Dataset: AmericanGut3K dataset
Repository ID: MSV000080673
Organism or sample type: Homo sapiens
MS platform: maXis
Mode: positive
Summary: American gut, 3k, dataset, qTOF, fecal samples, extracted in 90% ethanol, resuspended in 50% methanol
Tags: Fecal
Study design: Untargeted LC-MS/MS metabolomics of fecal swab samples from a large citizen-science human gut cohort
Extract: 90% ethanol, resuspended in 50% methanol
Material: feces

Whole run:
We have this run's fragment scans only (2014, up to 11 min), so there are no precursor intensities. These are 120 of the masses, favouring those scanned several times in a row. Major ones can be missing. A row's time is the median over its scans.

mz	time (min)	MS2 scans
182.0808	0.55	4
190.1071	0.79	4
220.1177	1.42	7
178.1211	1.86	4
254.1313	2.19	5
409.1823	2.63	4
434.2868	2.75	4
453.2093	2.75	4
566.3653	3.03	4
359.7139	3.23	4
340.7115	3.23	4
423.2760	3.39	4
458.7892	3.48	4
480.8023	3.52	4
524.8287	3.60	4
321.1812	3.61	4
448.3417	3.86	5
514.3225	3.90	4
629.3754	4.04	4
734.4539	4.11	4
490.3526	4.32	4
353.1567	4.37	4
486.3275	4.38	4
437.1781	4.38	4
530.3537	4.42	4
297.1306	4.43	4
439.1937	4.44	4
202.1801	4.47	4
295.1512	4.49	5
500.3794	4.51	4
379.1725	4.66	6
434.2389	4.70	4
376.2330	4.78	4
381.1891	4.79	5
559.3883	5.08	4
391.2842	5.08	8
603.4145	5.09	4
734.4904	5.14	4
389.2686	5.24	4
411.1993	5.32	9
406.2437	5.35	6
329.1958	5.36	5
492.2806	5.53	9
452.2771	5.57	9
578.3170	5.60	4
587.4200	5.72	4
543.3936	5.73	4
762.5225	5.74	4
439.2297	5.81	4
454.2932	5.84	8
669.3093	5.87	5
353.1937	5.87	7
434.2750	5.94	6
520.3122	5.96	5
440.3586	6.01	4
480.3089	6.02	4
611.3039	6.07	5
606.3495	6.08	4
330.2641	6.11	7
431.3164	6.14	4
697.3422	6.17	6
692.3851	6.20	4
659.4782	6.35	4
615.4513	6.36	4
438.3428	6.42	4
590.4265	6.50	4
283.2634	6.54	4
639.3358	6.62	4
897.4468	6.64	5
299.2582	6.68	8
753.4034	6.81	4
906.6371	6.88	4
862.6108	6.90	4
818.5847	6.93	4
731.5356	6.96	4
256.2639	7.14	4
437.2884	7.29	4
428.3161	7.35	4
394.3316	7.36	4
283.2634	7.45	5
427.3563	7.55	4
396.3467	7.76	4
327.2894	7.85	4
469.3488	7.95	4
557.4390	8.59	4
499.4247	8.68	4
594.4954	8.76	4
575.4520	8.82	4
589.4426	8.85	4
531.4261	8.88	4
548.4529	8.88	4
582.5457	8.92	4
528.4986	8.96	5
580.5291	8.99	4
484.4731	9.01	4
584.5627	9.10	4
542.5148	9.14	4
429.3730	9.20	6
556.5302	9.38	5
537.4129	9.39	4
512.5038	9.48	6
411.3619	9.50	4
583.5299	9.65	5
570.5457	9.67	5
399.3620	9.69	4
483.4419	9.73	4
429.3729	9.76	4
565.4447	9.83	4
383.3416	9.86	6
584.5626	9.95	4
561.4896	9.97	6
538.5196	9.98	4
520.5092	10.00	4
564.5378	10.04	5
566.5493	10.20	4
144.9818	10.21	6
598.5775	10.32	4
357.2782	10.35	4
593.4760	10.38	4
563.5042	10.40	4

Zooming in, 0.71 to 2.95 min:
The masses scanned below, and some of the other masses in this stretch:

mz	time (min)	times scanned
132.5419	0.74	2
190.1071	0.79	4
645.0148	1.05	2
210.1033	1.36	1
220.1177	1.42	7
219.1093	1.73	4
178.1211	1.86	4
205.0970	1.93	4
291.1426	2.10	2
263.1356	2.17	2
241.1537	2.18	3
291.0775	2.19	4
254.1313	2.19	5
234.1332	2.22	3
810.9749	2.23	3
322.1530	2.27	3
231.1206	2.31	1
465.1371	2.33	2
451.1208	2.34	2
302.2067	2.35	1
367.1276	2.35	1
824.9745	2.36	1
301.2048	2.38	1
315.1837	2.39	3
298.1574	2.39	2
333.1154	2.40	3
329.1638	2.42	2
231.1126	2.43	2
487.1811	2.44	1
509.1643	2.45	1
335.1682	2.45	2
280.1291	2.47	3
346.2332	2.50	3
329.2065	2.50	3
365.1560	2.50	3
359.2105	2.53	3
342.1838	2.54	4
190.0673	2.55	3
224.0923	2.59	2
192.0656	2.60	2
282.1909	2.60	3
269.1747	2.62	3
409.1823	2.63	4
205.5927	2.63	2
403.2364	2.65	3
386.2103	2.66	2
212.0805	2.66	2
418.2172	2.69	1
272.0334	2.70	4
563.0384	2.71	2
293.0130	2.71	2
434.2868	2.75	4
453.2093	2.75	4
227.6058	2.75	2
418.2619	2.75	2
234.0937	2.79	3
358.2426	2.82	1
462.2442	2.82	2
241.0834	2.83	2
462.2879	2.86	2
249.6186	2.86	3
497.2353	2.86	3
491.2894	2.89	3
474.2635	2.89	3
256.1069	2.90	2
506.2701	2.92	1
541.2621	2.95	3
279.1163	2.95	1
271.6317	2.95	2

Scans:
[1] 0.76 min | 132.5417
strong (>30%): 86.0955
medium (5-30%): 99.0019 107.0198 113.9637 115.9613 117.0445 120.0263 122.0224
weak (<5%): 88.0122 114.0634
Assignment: No formula scored well. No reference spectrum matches.

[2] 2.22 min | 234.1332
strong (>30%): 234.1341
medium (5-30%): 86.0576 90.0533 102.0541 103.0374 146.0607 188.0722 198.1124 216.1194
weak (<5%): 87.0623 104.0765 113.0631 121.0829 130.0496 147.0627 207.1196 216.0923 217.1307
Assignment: Tentative composition C10H20NO5+.

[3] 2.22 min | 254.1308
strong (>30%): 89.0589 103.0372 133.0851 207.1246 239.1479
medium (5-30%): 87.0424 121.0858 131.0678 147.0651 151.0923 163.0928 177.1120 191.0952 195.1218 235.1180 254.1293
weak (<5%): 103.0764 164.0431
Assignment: No formula scored well. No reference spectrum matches.

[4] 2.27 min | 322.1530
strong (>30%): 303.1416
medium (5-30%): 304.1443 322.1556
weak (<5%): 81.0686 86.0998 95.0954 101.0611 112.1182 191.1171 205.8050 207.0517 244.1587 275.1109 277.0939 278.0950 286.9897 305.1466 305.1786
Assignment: Tentative composition C19H20N3O2+. A better scan would help confirm this.

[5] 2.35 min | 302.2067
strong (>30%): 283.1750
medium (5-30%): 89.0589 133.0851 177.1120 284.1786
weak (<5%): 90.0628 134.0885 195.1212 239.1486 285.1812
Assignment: Reads as magnesium adduct ion (MgC16H31O2Na+). Confidence 0.53.

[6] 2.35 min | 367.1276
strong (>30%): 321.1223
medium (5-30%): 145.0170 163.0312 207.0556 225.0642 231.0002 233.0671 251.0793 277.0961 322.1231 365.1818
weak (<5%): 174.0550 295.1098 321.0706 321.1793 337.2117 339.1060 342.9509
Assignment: Tentative composition C20H19N2O5+. A better scan would help confirm this. Confidence 0.79.
Peak formulas, by exact mass: 321.1223 C19H17N2O3+ (loss of CH2O2) | 277.0961 C17H13N2O2+ (loss of C3H6O3) | 251.0793 C12H13NO5+• | 233.0671 C12H11NO4+• | 207.0556 C13H7N2O+

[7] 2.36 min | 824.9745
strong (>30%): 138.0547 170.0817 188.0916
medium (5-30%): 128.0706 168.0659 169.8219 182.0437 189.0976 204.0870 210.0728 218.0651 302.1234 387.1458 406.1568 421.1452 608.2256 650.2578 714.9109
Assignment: Low-mass fragments fit 170.0817 C8H12NO3+, 168.0659 C8H10NO3+, 138.0547 C7H8NO2+, 128.0706 C6H10NO2+. No formula scored well. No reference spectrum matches.

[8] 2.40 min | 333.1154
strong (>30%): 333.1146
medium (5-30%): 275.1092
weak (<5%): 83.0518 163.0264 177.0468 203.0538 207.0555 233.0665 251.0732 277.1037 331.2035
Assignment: Tentative composition C12H22NaO9+. Confidence 0.51.
Possible structures for C12H22O9 [M+Na]+ (probability): CC1CC(O)C(O)C(OC2(CO)OC(CO)C(O)C2O)O1 14% | CC1OC(OC2C(CO)OC(O)C(O)C2O)C(O)CC1O 3% | not listed 83%
Peak formulas, by exact mass: 333.1146 C12H22NaO9+ (precursor) | 275.1092 C10H20NaO7+ (loss of C2H2O2) | 251.0732 C7H16NaO8+ (loss of C5H6O) | 203.0538 C8H11O6+

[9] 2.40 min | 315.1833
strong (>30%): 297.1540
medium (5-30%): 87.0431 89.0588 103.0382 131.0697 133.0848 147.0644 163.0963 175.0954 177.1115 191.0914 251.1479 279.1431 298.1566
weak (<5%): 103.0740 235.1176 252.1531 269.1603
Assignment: Reads as magnesium adduct ion (MgC15H31O3S+). Confidence 0.50.

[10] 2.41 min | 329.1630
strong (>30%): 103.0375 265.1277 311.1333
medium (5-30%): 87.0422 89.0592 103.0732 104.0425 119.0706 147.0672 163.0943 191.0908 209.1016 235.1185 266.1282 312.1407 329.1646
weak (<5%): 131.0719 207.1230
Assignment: Low-mass fragments fit 119.0706 C5H11O3+, 89.0592 C4H9O2+. No formula scored well. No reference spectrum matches.

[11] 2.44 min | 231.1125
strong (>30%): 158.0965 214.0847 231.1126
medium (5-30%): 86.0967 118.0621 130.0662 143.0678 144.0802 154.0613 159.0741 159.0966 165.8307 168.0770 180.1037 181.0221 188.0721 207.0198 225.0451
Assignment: The ion is C13H15N2O2+. A better scan would help confirm this.

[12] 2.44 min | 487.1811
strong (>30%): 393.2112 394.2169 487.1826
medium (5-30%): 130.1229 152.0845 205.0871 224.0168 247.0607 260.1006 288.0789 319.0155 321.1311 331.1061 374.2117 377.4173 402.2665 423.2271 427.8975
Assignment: Tentative composition C22H31O12+. This ion alone may not settle the call. Some main peaks are unassigned, so the spectrum may be mixed.

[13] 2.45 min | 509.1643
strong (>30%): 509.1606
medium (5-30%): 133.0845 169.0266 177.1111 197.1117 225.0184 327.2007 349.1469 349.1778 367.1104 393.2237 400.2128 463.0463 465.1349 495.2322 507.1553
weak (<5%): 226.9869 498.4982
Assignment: Tentative composition C22H30NaO12+. A better scan would help confirm this.

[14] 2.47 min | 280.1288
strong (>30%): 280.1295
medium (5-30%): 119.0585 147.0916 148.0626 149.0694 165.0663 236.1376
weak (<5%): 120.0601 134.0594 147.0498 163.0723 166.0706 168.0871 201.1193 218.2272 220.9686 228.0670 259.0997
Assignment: Tentative composition C13H18N3O4+. A better scan would help confirm this. Confidence 0.87.
Possible structures for C13H17N3O4 [M+H]+ (probability): Cc1ncc(CO)c(C=NN2CCCC2C(=O)O)c1O (in silico) 10% | not listed 90%
Peak formulas, by exact mass: 280.1295 C13H18N3O4+ (precursor) | 165.0663 C8H9N2O2+ | 148.0626 C8H8N2O+• | 147.0916 C9H11N2+ | 134.0594 C8H8NO+

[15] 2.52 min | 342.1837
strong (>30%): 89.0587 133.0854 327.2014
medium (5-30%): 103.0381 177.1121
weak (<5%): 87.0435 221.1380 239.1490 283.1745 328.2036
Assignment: Reads as magnesium adduct ion (MgC18H28N3S+). Confidence 0.64.

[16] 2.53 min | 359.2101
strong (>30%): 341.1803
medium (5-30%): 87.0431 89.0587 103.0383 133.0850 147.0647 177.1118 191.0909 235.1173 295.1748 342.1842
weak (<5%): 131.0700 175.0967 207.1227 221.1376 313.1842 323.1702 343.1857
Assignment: Reads as magnesium adduct ion (MgC17H35O4S+). Confidence 0.81.

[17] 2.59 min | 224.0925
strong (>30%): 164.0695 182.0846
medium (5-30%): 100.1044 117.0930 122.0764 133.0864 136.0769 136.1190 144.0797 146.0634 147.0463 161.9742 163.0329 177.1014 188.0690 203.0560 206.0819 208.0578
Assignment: Likely formula C11H13NO4 ([M+H]+, ion C11H14NO4+). A better scan would help confirm this. Confidence 0.92.
Possible structures for C11H13NO4 [M+H]+ (probability): 3-(3-acetamido-4-hydroxyphenyl)propanoic acid, CC(=O)Nc1cc(CCC(=O)O)ccc1O 24% | not listed 76%
Peak formulas, by exact mass: 164.0695 C9H10NO2+ (loss of C2H4O2) | 144.0797 C10H10N+ (loss of CH4O4)

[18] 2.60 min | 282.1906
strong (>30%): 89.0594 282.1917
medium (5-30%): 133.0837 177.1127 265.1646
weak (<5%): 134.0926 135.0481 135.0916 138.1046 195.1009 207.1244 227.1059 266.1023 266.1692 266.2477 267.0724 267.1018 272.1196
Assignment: Tentative composition C12H28NO6+. A better scan would help confirm this. Confidence 0.83.
Peak formulas, by exact mass: 282.1917 C12H28NO6+ (precursor) | 265.1646 C12H25O6+ (loss of NH3) | 177.1127 C8H17O4+ | 89.0594 C4H9O2+

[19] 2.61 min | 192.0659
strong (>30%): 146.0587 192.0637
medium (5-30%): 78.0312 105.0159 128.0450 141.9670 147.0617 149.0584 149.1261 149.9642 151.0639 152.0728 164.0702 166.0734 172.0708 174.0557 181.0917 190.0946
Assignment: Tentative composition C10H10NO3+.

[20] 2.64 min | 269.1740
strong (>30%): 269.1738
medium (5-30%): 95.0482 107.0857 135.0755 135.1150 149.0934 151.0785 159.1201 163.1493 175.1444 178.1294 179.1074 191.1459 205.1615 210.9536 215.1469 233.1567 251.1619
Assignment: Neutral losses: H2O to 251.1619. Low-mass fragments fit 107.0857 C8H11+. No formula scored well. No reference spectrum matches.

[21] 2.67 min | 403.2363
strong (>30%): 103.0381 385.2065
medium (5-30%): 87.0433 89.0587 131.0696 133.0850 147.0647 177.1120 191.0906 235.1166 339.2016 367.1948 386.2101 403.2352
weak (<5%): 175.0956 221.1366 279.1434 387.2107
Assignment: Reads as magnesium adduct ion (MgC14H36N4O6Na+). Confidence 0.73.

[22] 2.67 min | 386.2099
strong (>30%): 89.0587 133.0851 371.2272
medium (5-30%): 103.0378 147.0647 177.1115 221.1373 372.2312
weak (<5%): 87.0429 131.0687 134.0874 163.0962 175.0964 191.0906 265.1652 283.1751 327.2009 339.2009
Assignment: Reads as magnesium adduct ion (MgC13H34N2O9+). Confidence 0.74.

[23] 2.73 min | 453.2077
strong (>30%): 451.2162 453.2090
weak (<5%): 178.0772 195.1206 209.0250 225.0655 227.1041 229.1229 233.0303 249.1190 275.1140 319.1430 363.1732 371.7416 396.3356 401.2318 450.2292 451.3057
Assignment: Tentative composition C24H31F2O6+. A better scan would help confirm this.

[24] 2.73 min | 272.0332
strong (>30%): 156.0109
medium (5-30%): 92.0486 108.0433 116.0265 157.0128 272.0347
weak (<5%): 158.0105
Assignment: Formula candidates: C9H10N3O5S+ 0.81. The first would be C9H9N3O5S as [M+H]+. If C9H10N3O5S+: assigned ions: 156.0109 C6H6NO2S+, 116.0265 C3H6N3S+, 108.0433 C6H6NO+, 92.0486 C6H6N+. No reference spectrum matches.

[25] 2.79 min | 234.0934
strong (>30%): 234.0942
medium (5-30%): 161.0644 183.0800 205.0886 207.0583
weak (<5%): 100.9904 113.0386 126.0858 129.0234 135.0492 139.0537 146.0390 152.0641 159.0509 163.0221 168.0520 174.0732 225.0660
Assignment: Neutral losses: C2H4O2 to 174.0732. Low-mass fragments fit 113.0386 C9H5+. No formula scored well. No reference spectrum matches.

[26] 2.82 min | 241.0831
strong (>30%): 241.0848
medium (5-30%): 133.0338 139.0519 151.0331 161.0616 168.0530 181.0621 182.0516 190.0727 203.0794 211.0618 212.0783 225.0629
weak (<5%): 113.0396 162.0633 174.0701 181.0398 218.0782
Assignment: Neutral losses: C2H4O2 to 181.0621. No formula scored well. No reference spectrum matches.

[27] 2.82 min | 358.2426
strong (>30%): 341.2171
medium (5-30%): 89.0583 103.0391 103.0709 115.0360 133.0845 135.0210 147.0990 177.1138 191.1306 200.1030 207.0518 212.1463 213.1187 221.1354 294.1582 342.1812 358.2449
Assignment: Tentative composition C15H36NO8+. Confidence 0.58.
Peak formulas, by exact mass: 358.2449 C15H36NO8+ (precursor) | 341.2171 C15H33O8+ (loss of NH3) | 191.1306 C12H17NO+• | 177.1138 C11H15NO+• | 103.0391 C4H7O3+

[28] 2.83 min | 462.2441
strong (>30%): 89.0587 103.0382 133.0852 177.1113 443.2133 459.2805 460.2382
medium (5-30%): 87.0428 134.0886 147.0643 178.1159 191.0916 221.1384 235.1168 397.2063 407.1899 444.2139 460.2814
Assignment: Low-mass fragments fit 103.0382 C4H7O3+. Formula candidates: C20H36N3O9+ 0.44. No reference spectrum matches.

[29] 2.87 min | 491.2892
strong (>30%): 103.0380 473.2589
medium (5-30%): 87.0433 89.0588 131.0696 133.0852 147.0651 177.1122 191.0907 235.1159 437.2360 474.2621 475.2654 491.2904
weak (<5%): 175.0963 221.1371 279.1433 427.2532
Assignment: Tentative composition C28H44O5P+. This spectrum alone may not be enough to confirm it.

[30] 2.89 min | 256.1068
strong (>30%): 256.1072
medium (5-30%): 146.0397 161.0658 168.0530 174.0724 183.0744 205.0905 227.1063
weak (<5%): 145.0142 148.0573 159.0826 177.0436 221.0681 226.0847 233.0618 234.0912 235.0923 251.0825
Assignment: No formula scored well. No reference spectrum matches.

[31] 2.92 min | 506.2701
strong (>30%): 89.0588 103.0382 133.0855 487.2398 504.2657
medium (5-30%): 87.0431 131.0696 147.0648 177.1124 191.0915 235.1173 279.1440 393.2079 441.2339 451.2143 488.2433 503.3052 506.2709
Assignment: Low-mass fragments fit 103.0382 C4H7O3+, 89.0588 C4H9O2+, 87.0431 C4H7O2+. Often a marker: 89.0588 (polyethylene glycol unit); isomers are possible. No formula scored well. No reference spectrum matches.

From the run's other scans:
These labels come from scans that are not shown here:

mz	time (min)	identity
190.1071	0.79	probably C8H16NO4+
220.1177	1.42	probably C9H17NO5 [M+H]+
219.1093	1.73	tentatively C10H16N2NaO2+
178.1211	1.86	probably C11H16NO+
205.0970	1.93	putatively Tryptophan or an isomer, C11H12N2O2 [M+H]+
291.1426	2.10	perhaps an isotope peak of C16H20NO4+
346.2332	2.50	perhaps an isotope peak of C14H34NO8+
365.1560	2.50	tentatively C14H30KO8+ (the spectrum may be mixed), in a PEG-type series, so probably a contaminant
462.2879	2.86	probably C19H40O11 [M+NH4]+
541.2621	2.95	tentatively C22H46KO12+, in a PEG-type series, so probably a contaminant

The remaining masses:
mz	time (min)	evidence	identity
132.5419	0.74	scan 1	unassigned
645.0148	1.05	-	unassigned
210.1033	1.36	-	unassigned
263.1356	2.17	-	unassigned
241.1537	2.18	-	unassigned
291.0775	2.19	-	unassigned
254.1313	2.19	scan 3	unassigned
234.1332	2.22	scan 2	tentatively C10H20NO5+
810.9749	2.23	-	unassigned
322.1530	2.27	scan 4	tentatively C19H20N3O2+
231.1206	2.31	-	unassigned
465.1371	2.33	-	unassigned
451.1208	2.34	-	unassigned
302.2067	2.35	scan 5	probably a magnesium adduct ion
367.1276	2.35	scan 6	tentatively C20H19N2O5+
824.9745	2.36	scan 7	unassigned
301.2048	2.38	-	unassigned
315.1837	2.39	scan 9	probably a magnesium adduct ion
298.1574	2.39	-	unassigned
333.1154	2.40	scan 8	tentatively C12H22NaO9+
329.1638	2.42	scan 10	unassigned
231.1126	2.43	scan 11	probably C13H15N2O2+
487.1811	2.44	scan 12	tentatively C22H31O12+ (the spectrum may be mixed)
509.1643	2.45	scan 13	tentatively C22H30NaO12+
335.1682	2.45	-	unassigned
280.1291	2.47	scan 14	tentatively C13H18N3O4+
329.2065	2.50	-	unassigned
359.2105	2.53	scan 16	probably a magnesium adduct ion
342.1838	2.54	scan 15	probably a magnesium adduct ion
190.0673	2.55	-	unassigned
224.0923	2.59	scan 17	probably C11H13NO4 [M+H]+
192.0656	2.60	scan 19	tentatively C10H10NO3+
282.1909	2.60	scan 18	tentatively C12H28NO6+
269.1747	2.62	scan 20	unassigned
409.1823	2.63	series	likely an ethoxylated polymer, one of a series with steps of C2H4O
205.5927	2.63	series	likely an ethoxylated polymer, one of a series with steps of C2H4O
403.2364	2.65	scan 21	probably a magnesium adduct ion
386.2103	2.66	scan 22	probably a magnesium adduct ion
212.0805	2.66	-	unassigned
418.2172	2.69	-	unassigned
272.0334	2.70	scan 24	unassigned
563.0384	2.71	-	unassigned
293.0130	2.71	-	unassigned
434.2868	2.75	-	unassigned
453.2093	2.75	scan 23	tentatively C24H31F2O6+, in a PEG-type series, so probably a contaminant
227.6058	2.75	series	likely an ethoxylated polymer, one of a series with steps of C2H4O
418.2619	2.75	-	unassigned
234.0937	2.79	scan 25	unassigned
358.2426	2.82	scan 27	tentatively C15H36NO8+
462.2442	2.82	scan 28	unassigned
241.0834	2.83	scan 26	unassigned
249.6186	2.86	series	likely an ethoxylated polymer, one of a series with steps of C2H4O
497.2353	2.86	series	likely an ethoxylated polymer, one of a series with steps of C2H4O
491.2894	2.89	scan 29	tentatively C28H44O5P+
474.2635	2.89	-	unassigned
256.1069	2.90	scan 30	unassigned
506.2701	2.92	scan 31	unassigned
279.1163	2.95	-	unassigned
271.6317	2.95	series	likely an ethoxylated polymer, one of a series with steps of C2H4O